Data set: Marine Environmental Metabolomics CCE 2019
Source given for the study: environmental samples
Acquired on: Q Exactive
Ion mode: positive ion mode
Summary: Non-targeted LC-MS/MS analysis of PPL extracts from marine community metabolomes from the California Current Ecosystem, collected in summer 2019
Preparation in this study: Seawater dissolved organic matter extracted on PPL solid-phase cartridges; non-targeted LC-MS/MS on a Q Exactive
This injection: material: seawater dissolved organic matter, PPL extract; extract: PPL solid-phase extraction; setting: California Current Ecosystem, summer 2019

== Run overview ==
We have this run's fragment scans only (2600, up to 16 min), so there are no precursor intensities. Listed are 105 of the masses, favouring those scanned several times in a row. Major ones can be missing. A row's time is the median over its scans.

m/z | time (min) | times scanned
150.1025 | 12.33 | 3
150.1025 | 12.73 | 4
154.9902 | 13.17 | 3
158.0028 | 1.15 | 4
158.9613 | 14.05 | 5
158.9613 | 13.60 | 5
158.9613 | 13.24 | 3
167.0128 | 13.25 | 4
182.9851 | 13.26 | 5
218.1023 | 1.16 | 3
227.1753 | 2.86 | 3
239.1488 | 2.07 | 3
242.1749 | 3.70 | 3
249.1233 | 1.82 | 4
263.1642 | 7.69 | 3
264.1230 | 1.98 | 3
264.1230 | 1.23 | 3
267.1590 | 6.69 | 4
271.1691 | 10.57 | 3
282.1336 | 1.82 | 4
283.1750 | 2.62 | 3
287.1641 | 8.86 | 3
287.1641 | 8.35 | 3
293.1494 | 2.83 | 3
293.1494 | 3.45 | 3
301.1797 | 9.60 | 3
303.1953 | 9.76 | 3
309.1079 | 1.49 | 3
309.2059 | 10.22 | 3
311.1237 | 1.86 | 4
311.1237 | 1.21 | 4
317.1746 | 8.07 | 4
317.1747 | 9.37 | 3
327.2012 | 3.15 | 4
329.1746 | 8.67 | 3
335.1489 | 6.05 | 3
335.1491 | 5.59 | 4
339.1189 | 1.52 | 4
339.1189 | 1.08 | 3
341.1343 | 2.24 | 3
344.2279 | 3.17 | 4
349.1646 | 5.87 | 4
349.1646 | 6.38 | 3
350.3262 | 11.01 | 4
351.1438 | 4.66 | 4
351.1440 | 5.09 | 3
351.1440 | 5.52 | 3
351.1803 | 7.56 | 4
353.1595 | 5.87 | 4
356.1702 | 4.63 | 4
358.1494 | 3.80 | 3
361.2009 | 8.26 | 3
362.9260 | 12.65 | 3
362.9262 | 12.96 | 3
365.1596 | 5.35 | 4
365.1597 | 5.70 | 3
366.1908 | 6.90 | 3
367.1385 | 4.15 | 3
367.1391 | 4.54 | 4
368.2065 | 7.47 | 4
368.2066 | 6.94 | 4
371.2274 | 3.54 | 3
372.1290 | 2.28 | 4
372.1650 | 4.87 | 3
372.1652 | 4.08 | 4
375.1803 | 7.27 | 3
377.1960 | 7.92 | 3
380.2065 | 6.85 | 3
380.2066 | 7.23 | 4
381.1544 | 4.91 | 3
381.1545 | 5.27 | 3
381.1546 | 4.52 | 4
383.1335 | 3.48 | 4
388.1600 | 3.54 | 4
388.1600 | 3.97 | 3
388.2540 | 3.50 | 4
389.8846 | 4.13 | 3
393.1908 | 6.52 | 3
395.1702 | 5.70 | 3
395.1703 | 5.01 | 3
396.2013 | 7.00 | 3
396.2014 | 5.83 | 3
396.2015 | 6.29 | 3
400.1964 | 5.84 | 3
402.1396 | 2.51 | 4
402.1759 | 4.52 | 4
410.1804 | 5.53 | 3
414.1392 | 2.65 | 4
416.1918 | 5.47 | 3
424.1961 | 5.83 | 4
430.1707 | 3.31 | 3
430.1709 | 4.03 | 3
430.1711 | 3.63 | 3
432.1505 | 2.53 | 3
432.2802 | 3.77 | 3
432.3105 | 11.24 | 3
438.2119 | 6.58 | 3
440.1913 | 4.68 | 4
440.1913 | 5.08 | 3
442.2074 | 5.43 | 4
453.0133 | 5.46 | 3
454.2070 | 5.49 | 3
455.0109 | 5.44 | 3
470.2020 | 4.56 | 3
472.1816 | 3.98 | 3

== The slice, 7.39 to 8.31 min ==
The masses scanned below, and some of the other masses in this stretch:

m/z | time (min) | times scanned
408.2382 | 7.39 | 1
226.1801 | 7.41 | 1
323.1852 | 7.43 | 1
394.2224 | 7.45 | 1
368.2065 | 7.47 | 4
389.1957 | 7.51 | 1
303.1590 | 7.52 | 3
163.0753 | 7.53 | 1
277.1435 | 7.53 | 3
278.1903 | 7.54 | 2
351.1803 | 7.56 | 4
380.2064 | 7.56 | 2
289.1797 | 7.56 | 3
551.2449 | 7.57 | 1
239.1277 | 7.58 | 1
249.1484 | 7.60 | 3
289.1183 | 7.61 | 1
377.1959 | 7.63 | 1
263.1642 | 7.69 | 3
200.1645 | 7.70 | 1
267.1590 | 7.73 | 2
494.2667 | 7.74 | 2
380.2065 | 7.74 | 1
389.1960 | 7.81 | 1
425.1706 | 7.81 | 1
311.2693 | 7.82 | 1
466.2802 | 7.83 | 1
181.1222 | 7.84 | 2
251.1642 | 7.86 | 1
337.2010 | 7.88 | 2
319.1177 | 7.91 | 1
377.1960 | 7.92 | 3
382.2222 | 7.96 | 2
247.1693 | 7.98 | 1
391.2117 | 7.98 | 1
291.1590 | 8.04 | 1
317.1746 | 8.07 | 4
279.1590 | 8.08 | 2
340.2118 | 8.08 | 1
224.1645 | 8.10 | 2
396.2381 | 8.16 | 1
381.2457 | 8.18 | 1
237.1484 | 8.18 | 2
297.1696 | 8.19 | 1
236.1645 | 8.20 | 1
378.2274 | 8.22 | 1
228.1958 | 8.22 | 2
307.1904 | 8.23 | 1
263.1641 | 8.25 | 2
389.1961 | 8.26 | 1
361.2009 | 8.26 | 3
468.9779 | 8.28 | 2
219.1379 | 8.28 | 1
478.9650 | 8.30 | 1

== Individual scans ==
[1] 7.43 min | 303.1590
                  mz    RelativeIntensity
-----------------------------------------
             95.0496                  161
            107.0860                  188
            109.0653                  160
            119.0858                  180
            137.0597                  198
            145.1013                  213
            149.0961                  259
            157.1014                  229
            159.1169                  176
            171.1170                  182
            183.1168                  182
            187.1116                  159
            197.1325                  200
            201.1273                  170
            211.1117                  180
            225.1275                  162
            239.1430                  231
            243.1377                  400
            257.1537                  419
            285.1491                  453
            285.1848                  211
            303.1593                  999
The ion is C18H23O4+. Estimated probability 1.00.
Peak assignments: m/z 95.0496 C6H7O+; m/z 107.0860 C8H11+; m/z 109.0653 C7H9O+; m/z 119.0858 C9H11+; m/z 137.0597 C8H9O2+; m/z 149.0961 C10H13O+; m/z 159.1169 C12H15+; m/z 171.1170 C13H15+; m/z 183.1168 C14H15+; m/z 187.1116 C13H15O+; m/z 197.1325 C15H17+; m/z 201.1273 C14H17O+; m/z 211.1117 C15H15O+; m/z 225.1275 C16H17O+; m/z 239.1430 C17H19O+; m/z 243.1377 C16H19O2+; m/z 257.1537 C17H21O2+; m/z 285.1491 C18H21O3+; m/z 303.1593 C18H23O4+ precursor

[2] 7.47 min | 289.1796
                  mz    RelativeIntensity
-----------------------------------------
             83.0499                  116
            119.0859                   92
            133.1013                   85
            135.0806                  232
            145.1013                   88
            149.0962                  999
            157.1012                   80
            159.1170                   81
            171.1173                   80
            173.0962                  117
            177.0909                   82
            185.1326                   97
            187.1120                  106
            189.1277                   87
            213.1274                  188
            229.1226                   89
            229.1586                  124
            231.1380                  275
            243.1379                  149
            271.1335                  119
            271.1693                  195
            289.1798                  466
The ion is C18H25O3+. Estimated probability 1.00.
Peak assignments: m/z 83.0499 C5H7O+; m/z 119.0859 C9H11+; m/z 135.0806 C9H11O+; m/z 149.0962 C10H13O+; m/z 159.1170 C12H15+; m/z 171.1173 C13H15+; m/z 173.0962 C12H13O+; m/z 177.0909 C11H13O2+; m/z 185.1326 C14H17+; m/z 187.1120 C13H15O+; m/z 189.1277 C13H17O+; m/z 213.1274 C15H17O+; m/z 229.1226 C15H17O2+; m/z 229.1586 C16H21O+; m/z 231.1380 C15H19O2+; m/z 243.1379 C16H19O2+; m/z 271.1693 C18H23O2+; m/z 289.1798 C18H25O3+ precursor

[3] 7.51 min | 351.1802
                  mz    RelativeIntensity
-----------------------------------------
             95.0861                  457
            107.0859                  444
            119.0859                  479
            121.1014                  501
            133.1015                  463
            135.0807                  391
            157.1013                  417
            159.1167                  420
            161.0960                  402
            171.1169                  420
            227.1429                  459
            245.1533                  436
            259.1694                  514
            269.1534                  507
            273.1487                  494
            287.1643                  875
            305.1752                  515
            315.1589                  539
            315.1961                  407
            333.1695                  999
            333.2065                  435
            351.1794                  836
Likely formula C19H26O6 ([M+H]+, ion C19H27O6+). Estimated probability 0.89.
Peak assignments: m/z 95.0861 C7H11+; m/z 107.0859 C8H11+; m/z 119.0859 C9H11+; m/z 135.0807 C9H11O+; m/z 159.1167 C12H15+; m/z 171.1169 C13H15+; m/z 227.1429 C16H19O+; m/z 259.1694 C17H23O2+; m/z 273.1487 C17H21O3+; m/z 287.1643 C18H23O3+; m/z 305.1752 C18H25O4+; m/z 351.1794 C19H27O6+ precursor

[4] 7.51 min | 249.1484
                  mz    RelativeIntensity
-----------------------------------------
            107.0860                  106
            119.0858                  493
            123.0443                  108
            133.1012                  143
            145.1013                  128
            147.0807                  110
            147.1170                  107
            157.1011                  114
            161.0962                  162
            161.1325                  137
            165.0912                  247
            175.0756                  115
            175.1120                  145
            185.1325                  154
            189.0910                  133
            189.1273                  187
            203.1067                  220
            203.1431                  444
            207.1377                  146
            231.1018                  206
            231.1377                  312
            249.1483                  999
Likely formula C15H20O3 ([M+H]+, ion C15H21O3+). Estimated probability 0.79.
Peak assignments: m/z 107.0860 C8H11+; m/z 119.0858 C9H11+; m/z 123.0443 C7H7O2+; m/z 147.0807 C10H11O+; m/z 147.1170 C11H15+; m/z 161.1325 C12H17+; m/z 165.0912 C10H13O2+; m/z 175.0756 C11H11O2+; m/z 175.1120 C12H15O+; m/z 185.1325 C14H17+; m/z 189.0910 C12H13O2+; m/z 189.1273 C13H17O+; m/z 203.1067 C13H15O2+; m/z 203.1431 C14H19O+; m/z 207.1377 C13H19O2+; m/z 231.1377 C15H19O2+; m/z 249.1483 C15H21O3+ precursor

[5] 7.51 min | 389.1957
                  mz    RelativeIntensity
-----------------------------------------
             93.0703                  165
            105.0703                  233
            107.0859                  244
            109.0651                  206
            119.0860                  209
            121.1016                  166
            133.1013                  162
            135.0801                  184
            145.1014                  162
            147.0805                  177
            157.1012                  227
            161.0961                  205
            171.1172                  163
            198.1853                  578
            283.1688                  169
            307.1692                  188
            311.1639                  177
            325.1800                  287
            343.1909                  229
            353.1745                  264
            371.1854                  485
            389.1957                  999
The ion is C22H29O6+. Estimated probability 0.99.
Peak assignments: m/z 93.0703 C7H9+; m/z 105.0703 C8H9+; m/z 107.0859 C8H11+; m/z 109.0651 C7H9O+; m/z 119.0860 C9H11+; m/z 135.0801 C9H11O+; m/z 147.0805 C10H11O+; m/z 171.1172 C13H15+; m/z 307.1692 C21H23O2+; m/z 325.1800 C21H25O3+; m/z 343.1909 C21H27O4+; m/z 371.1854 C22H27O5+; m/z 389.1957 C22H29O6+ precursor

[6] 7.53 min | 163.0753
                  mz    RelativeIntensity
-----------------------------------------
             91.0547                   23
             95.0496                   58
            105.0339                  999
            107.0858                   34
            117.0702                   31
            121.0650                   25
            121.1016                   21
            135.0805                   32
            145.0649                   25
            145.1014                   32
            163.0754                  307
The ion is C10H11O2+. Estimated probability 1.00.
Peak assignments: m/z 95.0496 C6H7O+; m/z 105.0339 C7H5O+; m/z 163.0754 C10H11O2+ precursor

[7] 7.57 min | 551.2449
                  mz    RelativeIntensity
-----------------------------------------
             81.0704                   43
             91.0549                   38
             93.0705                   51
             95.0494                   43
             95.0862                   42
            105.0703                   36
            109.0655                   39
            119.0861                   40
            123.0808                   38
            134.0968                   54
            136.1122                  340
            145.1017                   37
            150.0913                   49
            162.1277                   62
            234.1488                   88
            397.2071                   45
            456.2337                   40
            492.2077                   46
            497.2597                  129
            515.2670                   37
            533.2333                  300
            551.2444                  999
Small ions: 162.1277 C11H16N+, 150.0913 C9H12NO+, 136.1122 C9H14N+, 134.0968 C9H12N+, 123.0808 C8H11O+, 119.0861 C9H11+, 109.0655 C7H9O+, 105.0703 C8H9+, 95.0862 C7H11+, 95.0494 C6H7O+, 93.0705 C7H9+, 91.0549 C7H7+, 81.0704 C6H9+. No formula scored well. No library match.

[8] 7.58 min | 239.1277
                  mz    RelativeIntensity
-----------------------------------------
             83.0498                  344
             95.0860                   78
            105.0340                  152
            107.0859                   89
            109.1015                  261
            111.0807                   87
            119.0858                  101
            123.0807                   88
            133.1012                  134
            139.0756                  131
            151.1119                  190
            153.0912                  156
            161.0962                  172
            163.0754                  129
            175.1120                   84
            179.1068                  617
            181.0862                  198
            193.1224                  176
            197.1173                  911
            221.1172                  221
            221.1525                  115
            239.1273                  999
Likely formula C13H18O4 ([M+H]+, ion C13H19O4+). Estimated probability 0.97.
Peak assignments: m/z 83.0498 C5H7O+; m/z 95.0860 C7H11+; m/z 105.0340 C7H5O+; m/z 107.0859 C8H11+; m/z 109.1015 C8H13+; m/z 111.0807 C7H11O+; m/z 119.0858 C9H11+; m/z 123.0807 C8H11O+; m/z 139.0756 C8H11O2+; m/z 151.1119 C10H15O+; m/z 153.0912 C9H13O2+; m/z 163.0754 C10H11O2+; m/z 175.1120 C12H15O+; m/z 179.1068 C11H15O2+; m/z 181.0862 C10H13O3+; m/z 193.1224 C12H17O2+; m/z 197.1173 C11H17O3+; m/z 221.1172 C13H17O3+; m/z 239.1273 C13H19O4+ precursor

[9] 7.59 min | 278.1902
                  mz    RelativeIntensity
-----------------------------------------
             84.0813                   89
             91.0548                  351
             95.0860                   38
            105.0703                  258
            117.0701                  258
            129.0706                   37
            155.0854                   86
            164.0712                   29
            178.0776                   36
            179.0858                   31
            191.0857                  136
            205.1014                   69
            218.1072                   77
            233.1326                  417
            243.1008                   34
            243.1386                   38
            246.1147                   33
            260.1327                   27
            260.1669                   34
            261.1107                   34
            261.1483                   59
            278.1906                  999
The ion is C20H24N+. Estimated probability 1.00. Likely class: Dibenzocycloheptenes.
Peak assignments: m/z 84.0813 C5H10N+; m/z 91.0548 C7H7+; m/z 95.0860 C7H11+; m/z 105.0703 C8H9+; m/z 117.0701 C9H9+; m/z 129.0706 C10H9+; m/z 155.0854 C12H11+; m/z 179.0858 C14H11+; m/z 191.0857 C15H11+; m/z 205.1014 C16H13+; m/z 233.1326 C18H17+; m/z 278.1906 C20H24N+ precursor

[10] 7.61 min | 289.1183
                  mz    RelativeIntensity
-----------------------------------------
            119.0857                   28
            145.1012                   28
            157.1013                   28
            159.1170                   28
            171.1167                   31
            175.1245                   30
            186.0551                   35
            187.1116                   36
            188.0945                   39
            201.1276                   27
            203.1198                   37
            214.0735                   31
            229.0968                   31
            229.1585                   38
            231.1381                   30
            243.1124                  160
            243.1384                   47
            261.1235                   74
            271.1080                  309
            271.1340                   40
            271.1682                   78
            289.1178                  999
Likely formula C15H16N2O4 ([M+H]+, ion C15H17N2O4+). Estimated probability 0.94.
Peak assignments: m/z 119.0857 C9H11+; m/z 159.1170 C12H15+; m/z 171.1167 C13H15+; m/z 175.1245 C11H15N2+; m/z 186.0551 C11H8NO2+; m/z 187.1116 C13H15O+; m/z 188.0945 C11H12N2O+•; m/z 201.1276 C14H17O+; m/z 261.1235 C14H17N2O3+; m/z 271.1080 C15H15N2O3+; m/z 289.1178 C15H17N2O4+ precursor

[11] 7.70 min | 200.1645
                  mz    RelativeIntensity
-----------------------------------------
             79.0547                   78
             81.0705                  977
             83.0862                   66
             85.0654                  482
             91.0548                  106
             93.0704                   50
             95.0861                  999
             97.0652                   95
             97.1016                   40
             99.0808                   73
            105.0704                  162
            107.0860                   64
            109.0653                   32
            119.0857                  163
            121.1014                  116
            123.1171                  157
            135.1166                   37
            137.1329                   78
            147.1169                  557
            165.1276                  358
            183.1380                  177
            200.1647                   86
The ion is C11H22NO2+. Estimated probability 0.96.
Peak assignments: m/z 79.0547 C6H7+; m/z 81.0705 C6H9+; m/z 83.0862 C6H11+; m/z 85.0654 C5H9O+; m/z 91.0548 C7H7+; m/z 93.0704 C7H9+; m/z 95.0861 C7H11+; m/z 97.0652 C6H9O+; m/z 97.1016 C7H13+; m/z 99.0808 C6H11O+; m/z 105.0704 C8H9+; m/z 107.0860 C8H11+; m/z 119.0857 C9H11+; m/z 123.1171 C9H15+; m/z 137.1329 C10H17+; m/z 147.1169 C11H15+; m/z 165.1276 C11H17O+; m/z 183.1380 C11H19O2+; m/z 200.1647 C11H22NO2+ precursor

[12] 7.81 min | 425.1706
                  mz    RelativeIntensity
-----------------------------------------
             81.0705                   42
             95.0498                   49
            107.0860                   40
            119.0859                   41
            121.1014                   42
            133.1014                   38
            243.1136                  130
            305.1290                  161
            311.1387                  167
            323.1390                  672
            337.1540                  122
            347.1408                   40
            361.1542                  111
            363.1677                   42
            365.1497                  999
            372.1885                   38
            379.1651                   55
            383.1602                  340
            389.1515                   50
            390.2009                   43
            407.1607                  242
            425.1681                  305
Likely formula C23H24N2O6 ([M+H]+, ion C23H25N2O6+). Estimated probability 0.86.
Peak assignments: m/z 81.0705 C6H9+; m/z 95.0498 C6H7O+; m/z 119.0859 C9H11+; m/z 243.1136 C14H15N2O2+; m/z 305.1290 C19H17N2O2+; m/z 323.1390 C19H19N2O3+; m/z 347.1408 C21H19N2O3+; m/z 361.1542 C19H23NO6+•; m/z 365.1497 C21H21N2O4+; m/z 383.1602 C21H23N2O5+; m/z 389.1515 C23H21N2O4+; m/z 407.1607 C23H23N2O5+; m/z 425.1681 C23H25N2O6+ precursor

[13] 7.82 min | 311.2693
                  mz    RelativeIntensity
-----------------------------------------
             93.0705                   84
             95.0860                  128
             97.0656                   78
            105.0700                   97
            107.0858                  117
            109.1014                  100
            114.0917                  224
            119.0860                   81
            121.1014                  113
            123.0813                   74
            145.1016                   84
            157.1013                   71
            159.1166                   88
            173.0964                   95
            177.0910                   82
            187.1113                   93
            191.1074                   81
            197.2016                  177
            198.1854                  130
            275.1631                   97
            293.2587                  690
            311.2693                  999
Best ion formula, uncertain: C18H35N2O2+. Estimated probability 0.80.
Peak assignments: m/z 93.0705 C7H9+; m/z 95.0860 C7H11+; m/z 97.0656 C6H9O+; m/z 105.0700 C8H9+; m/z 107.0858 C8H11+; m/z 109.1014 C8H13+; m/z 114.0917 C6H12NO+; m/z 119.0860 C9H11+; m/z 123.0813 C8H11O+; m/z 159.1166 C12H15+; m/z 197.2016 C12H25N2+; m/z 198.1854 C12H24NO+; m/z 293.2587 C18H33N2O+; m/z 311.2693 C18H35N2O2+ precursor

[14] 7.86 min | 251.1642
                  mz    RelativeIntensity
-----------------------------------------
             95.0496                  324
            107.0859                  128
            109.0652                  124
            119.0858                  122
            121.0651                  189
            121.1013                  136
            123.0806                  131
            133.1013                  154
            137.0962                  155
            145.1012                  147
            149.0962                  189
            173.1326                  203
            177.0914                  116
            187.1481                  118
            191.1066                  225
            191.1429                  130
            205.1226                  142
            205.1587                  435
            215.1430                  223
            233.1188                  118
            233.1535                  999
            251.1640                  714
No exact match. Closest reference: artemisinin, CC1CCC2C(C)C(=O)OC3OC4(C)CCC1C32OO4 ([M+H-H2O]+ 265.1434), shifted by -13.9793 (+H2 -O). 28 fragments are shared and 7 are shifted. Ion formula C15H23O3+. Suggests a carbonyl reduced to CH2. Treat the relationship as a lead only.
Peak assignments: m/z 95.0496 C6H7O+; m/z 107.0859 C8H11+; m/z 109.0652 C7H9O+; m/z 119.0858 C9H11+; m/z 121.0651 C8H9O+; m/z 123.0806 C8H11O+; m/z 137.0962 C9H13O+; m/z 149.0962 C10H13O+; m/z 173.1326 C13H17+; m/z 177.0914 C11H13O2+; m/z 187.1481 C14H19+; m/z 191.1066 C12H15O2+; m/z 191.1429 C13H19O+; m/z 205.1226 C13H17O2+; m/z 205.1587 C14H21O+; m/z 215.1430 C15H19O+; m/z 233.1535 C15H21O2+; m/z 251.1640 C15H23O3+ precursor

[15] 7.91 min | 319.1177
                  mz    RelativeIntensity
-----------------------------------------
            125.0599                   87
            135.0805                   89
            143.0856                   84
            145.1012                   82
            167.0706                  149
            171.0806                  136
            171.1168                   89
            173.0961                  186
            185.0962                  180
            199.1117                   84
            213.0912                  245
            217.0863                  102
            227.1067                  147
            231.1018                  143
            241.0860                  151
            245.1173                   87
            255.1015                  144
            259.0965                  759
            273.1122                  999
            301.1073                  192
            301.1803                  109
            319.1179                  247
Likely formula C17H18O6 ([M+H]+, ion C17H19O6+). Estimated probability 0.85.
Peak assignments: m/z 125.0599 C7H9O2+; m/z 135.0805 C9H11O+; m/z 143.0856 C11H11+; m/z 167.0706 C9H11O3+; m/z 171.0806 C12H11O+; m/z 171.1168 C13H15+; m/z 173.0961 C12H13O+; m/z 185.0962 C13H13O+; m/z 199.1117 C14H15O+; m/z 213.0912 C14H13O2+; m/z 217.0863 C13H13O3+; m/z 227.1067 C15H15O2+; m/z 231.1018 C14H15O3+; m/z 241.0860 C15H13O3+; m/z 245.1173 C15H17O3+; m/z 255.1015 C16H15O3+; m/z 259.0965 C15H15O4+; m/z 273.1122 C16H17O4+; m/z 301.1073 C17H17O5+; m/z 319.1179 C17H19O6+ precursor

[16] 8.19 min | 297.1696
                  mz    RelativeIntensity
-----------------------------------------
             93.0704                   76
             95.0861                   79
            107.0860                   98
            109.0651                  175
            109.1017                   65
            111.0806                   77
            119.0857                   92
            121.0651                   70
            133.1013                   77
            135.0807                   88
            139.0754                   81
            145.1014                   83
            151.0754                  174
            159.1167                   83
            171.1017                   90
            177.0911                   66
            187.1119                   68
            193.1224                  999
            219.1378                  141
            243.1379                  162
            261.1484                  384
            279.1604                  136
Likely formula C16H24O5 ([M+H]+, ion C16H25O5+). Estimated probability 0.70.
Peak assignments: m/z 93.0704 C7H9+; m/z 95.0861 C7H11+; m/z 107.0860 C8H11+; m/z 109.0651 C7H9O+; m/z 109.1017 C8H13+; m/z 111.0806 C7H11O+; m/z 119.0857 C9H11+; m/z 121.0651 C8H9O+; m/z 135.0807 C9H11O+; m/z 139.0754 C8H11O2+; m/z 151.0754 C9H11O2+; m/z 159.1167 C12H15+; m/z 171.1017 C9H15O3+; m/z 177.0911 C11H13O2+; m/z 187.1119 C13H15O+; m/z 193.1224 C12H17O2+; m/z 219.1378 C14H19O2+; m/z 243.1379 C16H19O2+; m/z 261.1484 C16H21O3+; m/z 279.1604 C16H23O4+

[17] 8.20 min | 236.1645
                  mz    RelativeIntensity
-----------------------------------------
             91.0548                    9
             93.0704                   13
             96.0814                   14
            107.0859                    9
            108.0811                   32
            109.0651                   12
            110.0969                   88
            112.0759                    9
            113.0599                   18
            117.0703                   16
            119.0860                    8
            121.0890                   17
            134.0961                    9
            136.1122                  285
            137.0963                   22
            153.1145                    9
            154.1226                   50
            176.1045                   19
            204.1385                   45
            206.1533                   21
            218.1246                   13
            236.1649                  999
The ion is C14H22NO2+. Estimated probability 0.94.
Peak assignments: m/z 93.0704 C7H9+; m/z 96.0814 C6H10N+; m/z 108.0811 C7H10N+; m/z 109.0651 C7H9O+; m/z 110.0969 C7H12N+; m/z 113.0599 C6H9O2+; m/z 117.0703 C9H9+; m/z 136.1122 C9H14N+; m/z 137.0963 C9H13O+; m/z 154.1226 C9H16NO+; m/z 204.1385 C13H18NO+; m/z 236.1649 C14H22NO2+ precursor

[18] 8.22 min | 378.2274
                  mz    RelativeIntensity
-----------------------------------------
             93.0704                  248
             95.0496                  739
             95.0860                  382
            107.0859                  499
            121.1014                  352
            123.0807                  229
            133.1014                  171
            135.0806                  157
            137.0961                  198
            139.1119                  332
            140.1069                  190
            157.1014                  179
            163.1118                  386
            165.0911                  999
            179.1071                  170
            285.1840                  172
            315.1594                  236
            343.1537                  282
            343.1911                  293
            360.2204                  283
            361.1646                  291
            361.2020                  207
The ion is C21H32NO5+. Estimated probability 0.97.
Peak assignments: m/z 93.0704 C7H9+; m/z 95.0496 C6H7O+; m/z 95.0860 C7H11+; m/z 107.0859 C8H11+; m/z 123.0807 C8H11O+; m/z 135.0806 C9H11O+; m/z 137.0961 C9H13O+; m/z 139.1119 C9H15O+; m/z 140.1069 C8H14NO+; m/z 163.1118 C11H15O+; m/z 165.0911 C10H13O2+; m/z 179.1071 C11H15O2+; m/z 315.1594 C19H23O4+; m/z 343.1911 C21H27O4+; m/z 361.2020 C21H29O5+

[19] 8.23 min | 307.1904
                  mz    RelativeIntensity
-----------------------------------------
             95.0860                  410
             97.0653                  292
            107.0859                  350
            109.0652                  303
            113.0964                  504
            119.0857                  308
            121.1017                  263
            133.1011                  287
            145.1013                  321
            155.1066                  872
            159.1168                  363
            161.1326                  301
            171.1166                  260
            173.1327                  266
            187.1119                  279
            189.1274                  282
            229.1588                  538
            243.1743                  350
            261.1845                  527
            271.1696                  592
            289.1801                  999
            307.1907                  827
The ion is C18H27O4+. Estimated probability 1.00.
Peak assignments: m/z 95.0860 C7H11+; m/z 97.0653 C6H9O+; m/z 107.0859 C8H11+; m/z 109.0652 C7H9O+; m/z 113.0964 C7H13O+; m/z 119.0857 C9H11+; m/z 155.1066 C9H15O2+; m/z 159.1168 C12H15+; m/z 161.1326 C12H17+; m/z 171.1166 C13H15+; m/z 173.1327 C13H17+; m/z 187.1119 C13H15O+; m/z 189.1274 C13H17O+; m/z 229.1588 C16H21O+; m/z 243.1743 C17H23O+; m/z 271.1696 C18H23O2+; m/z 289.1801 C18H25O3+; m/z 307.1907 C18H27O4+ precursor

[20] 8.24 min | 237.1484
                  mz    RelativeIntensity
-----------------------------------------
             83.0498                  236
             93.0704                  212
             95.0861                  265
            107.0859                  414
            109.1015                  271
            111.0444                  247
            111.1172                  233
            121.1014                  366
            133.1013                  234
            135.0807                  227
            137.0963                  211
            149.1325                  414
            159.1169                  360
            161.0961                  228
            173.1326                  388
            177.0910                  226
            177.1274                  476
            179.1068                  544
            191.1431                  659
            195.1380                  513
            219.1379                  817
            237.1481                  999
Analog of parthenolide (C=C1C(=O)OC2C1CCC(C)=CCCC1(C)OC21); mass difference -12.0000, -C. (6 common, 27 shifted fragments) So [M+H]+ of C14H20O3. Treat the relationship as a lead only.
Peak assignments: m/z 93.0704 C7H9+; m/z 95.0861 C7H11+; m/z 107.0859 C8H11+; m/z 109.1015 C8H13+; m/z 135.0807 C9H11O+; m/z 149.1325 C11H17+; m/z 159.1169 C12H15+; m/z 173.1326 C13H17+; m/z 177.0910 C11H13O2+; m/z 177.1274 C12H17O+; m/z 179.1068 C11H15O2+; m/z 191.1431 C13H19O+; m/z 219.1379 C14H19O2+; m/z 237.1481 C14H21O3+ precursor

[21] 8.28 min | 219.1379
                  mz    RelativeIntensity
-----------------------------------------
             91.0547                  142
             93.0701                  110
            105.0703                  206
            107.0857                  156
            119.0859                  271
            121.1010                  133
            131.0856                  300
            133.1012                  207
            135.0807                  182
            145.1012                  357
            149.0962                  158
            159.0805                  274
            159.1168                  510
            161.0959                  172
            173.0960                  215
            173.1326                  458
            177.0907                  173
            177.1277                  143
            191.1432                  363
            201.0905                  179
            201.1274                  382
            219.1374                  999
The ion is C14H19O2+. Estimated probability 1.00.
Peak assignments: m/z 91.0547 C7H7+; m/z 93.0701 C7H9+; m/z 105.0703 C8H9+; m/z 107.0857 C8H11+; m/z 119.0859 C9H11+; m/z 131.0856 C10H11+; m/z 135.0807 C9H11O+; m/z 149.0962 C10H13O+; m/z 159.0805 C11H11O+; m/z 159.1168 C12H15+; m/z 173.0960 C12H13O+; m/z 173.1326 C13H17+; m/z 177.0907 C11H13O2+; m/z 177.1277 C12H17O+; m/z 191.1432 C13H19O+; m/z 201.1274 C14H17O+; m/z 219.1374 C14H19O2+ precursor

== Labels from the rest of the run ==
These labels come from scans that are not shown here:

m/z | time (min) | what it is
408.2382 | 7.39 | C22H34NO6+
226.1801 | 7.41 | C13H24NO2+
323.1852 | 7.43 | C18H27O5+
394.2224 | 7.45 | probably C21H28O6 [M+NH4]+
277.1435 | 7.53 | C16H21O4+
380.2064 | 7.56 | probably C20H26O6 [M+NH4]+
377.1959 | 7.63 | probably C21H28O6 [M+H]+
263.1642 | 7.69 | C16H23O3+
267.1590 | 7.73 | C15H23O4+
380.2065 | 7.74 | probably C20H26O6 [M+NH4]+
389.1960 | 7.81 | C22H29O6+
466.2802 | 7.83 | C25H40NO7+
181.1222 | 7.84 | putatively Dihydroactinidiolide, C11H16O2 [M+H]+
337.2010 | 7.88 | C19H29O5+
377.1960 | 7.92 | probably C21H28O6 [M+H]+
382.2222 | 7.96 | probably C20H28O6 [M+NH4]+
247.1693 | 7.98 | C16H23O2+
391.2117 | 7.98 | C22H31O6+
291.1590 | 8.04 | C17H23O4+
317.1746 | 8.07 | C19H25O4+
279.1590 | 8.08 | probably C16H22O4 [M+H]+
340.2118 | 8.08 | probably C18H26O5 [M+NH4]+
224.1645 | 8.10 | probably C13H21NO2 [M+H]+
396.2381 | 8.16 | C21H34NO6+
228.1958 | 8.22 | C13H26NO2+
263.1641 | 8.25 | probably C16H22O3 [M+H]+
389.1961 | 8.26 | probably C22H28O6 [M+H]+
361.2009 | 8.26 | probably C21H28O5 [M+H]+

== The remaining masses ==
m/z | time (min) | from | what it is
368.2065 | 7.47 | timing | probably [M+NH4]+ of the molecule that gives 351.1803 (C19H26O6)
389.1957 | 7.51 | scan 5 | C22H29O6+
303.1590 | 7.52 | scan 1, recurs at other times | C18H23O4+ (perhaps background, or a peak's tail)
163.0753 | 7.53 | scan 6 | C10H11O2+
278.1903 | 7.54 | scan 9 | C20H24N+
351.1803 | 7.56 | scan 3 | probably C19H26O6 [M+H]+
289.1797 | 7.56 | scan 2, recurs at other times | C18H25O3+ (perhaps background, or a peak's tail)
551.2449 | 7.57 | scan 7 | unlabelled
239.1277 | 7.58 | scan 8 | probably C13H18O4 [M+H]+
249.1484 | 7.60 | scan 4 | probably C15H20O3 [M+H]+
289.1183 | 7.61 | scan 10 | probably C15H16N2O4 [M+H]+
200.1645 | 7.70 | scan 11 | C11H22NO2+
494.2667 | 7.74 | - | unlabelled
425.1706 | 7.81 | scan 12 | probably C23H24N2O6 [M+H]+
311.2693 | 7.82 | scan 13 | tentatively C18H35N2O2+
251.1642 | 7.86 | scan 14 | C15H23O3+
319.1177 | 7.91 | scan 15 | probably C17H18O6 [M+H]+
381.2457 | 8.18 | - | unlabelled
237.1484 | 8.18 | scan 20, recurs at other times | probably C14H20O3 [M+H]+ (perhaps background, or a peak's tail)
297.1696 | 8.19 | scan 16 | probably C16H24O5 [M+H]+
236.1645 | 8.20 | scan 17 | C14H22NO2+
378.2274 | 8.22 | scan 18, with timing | probably [M+NH4]+ of the molecule that gives 361.2009 (C21H28O5)
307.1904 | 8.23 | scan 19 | C18H27O4+
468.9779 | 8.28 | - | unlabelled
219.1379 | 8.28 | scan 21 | C14H19O2+
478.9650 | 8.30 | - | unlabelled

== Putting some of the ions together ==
- At 7.56 min, 2 masses probably come from one molecule, C19H26O6: 351.1803 [M+H]+ and 368.2065 [M+NH4]+.
- At 8.26 min, 2 masses probably come from one molecule, C21H28O5: 361.2009 [M+H]+ and 378.2274 [M+NH4]+.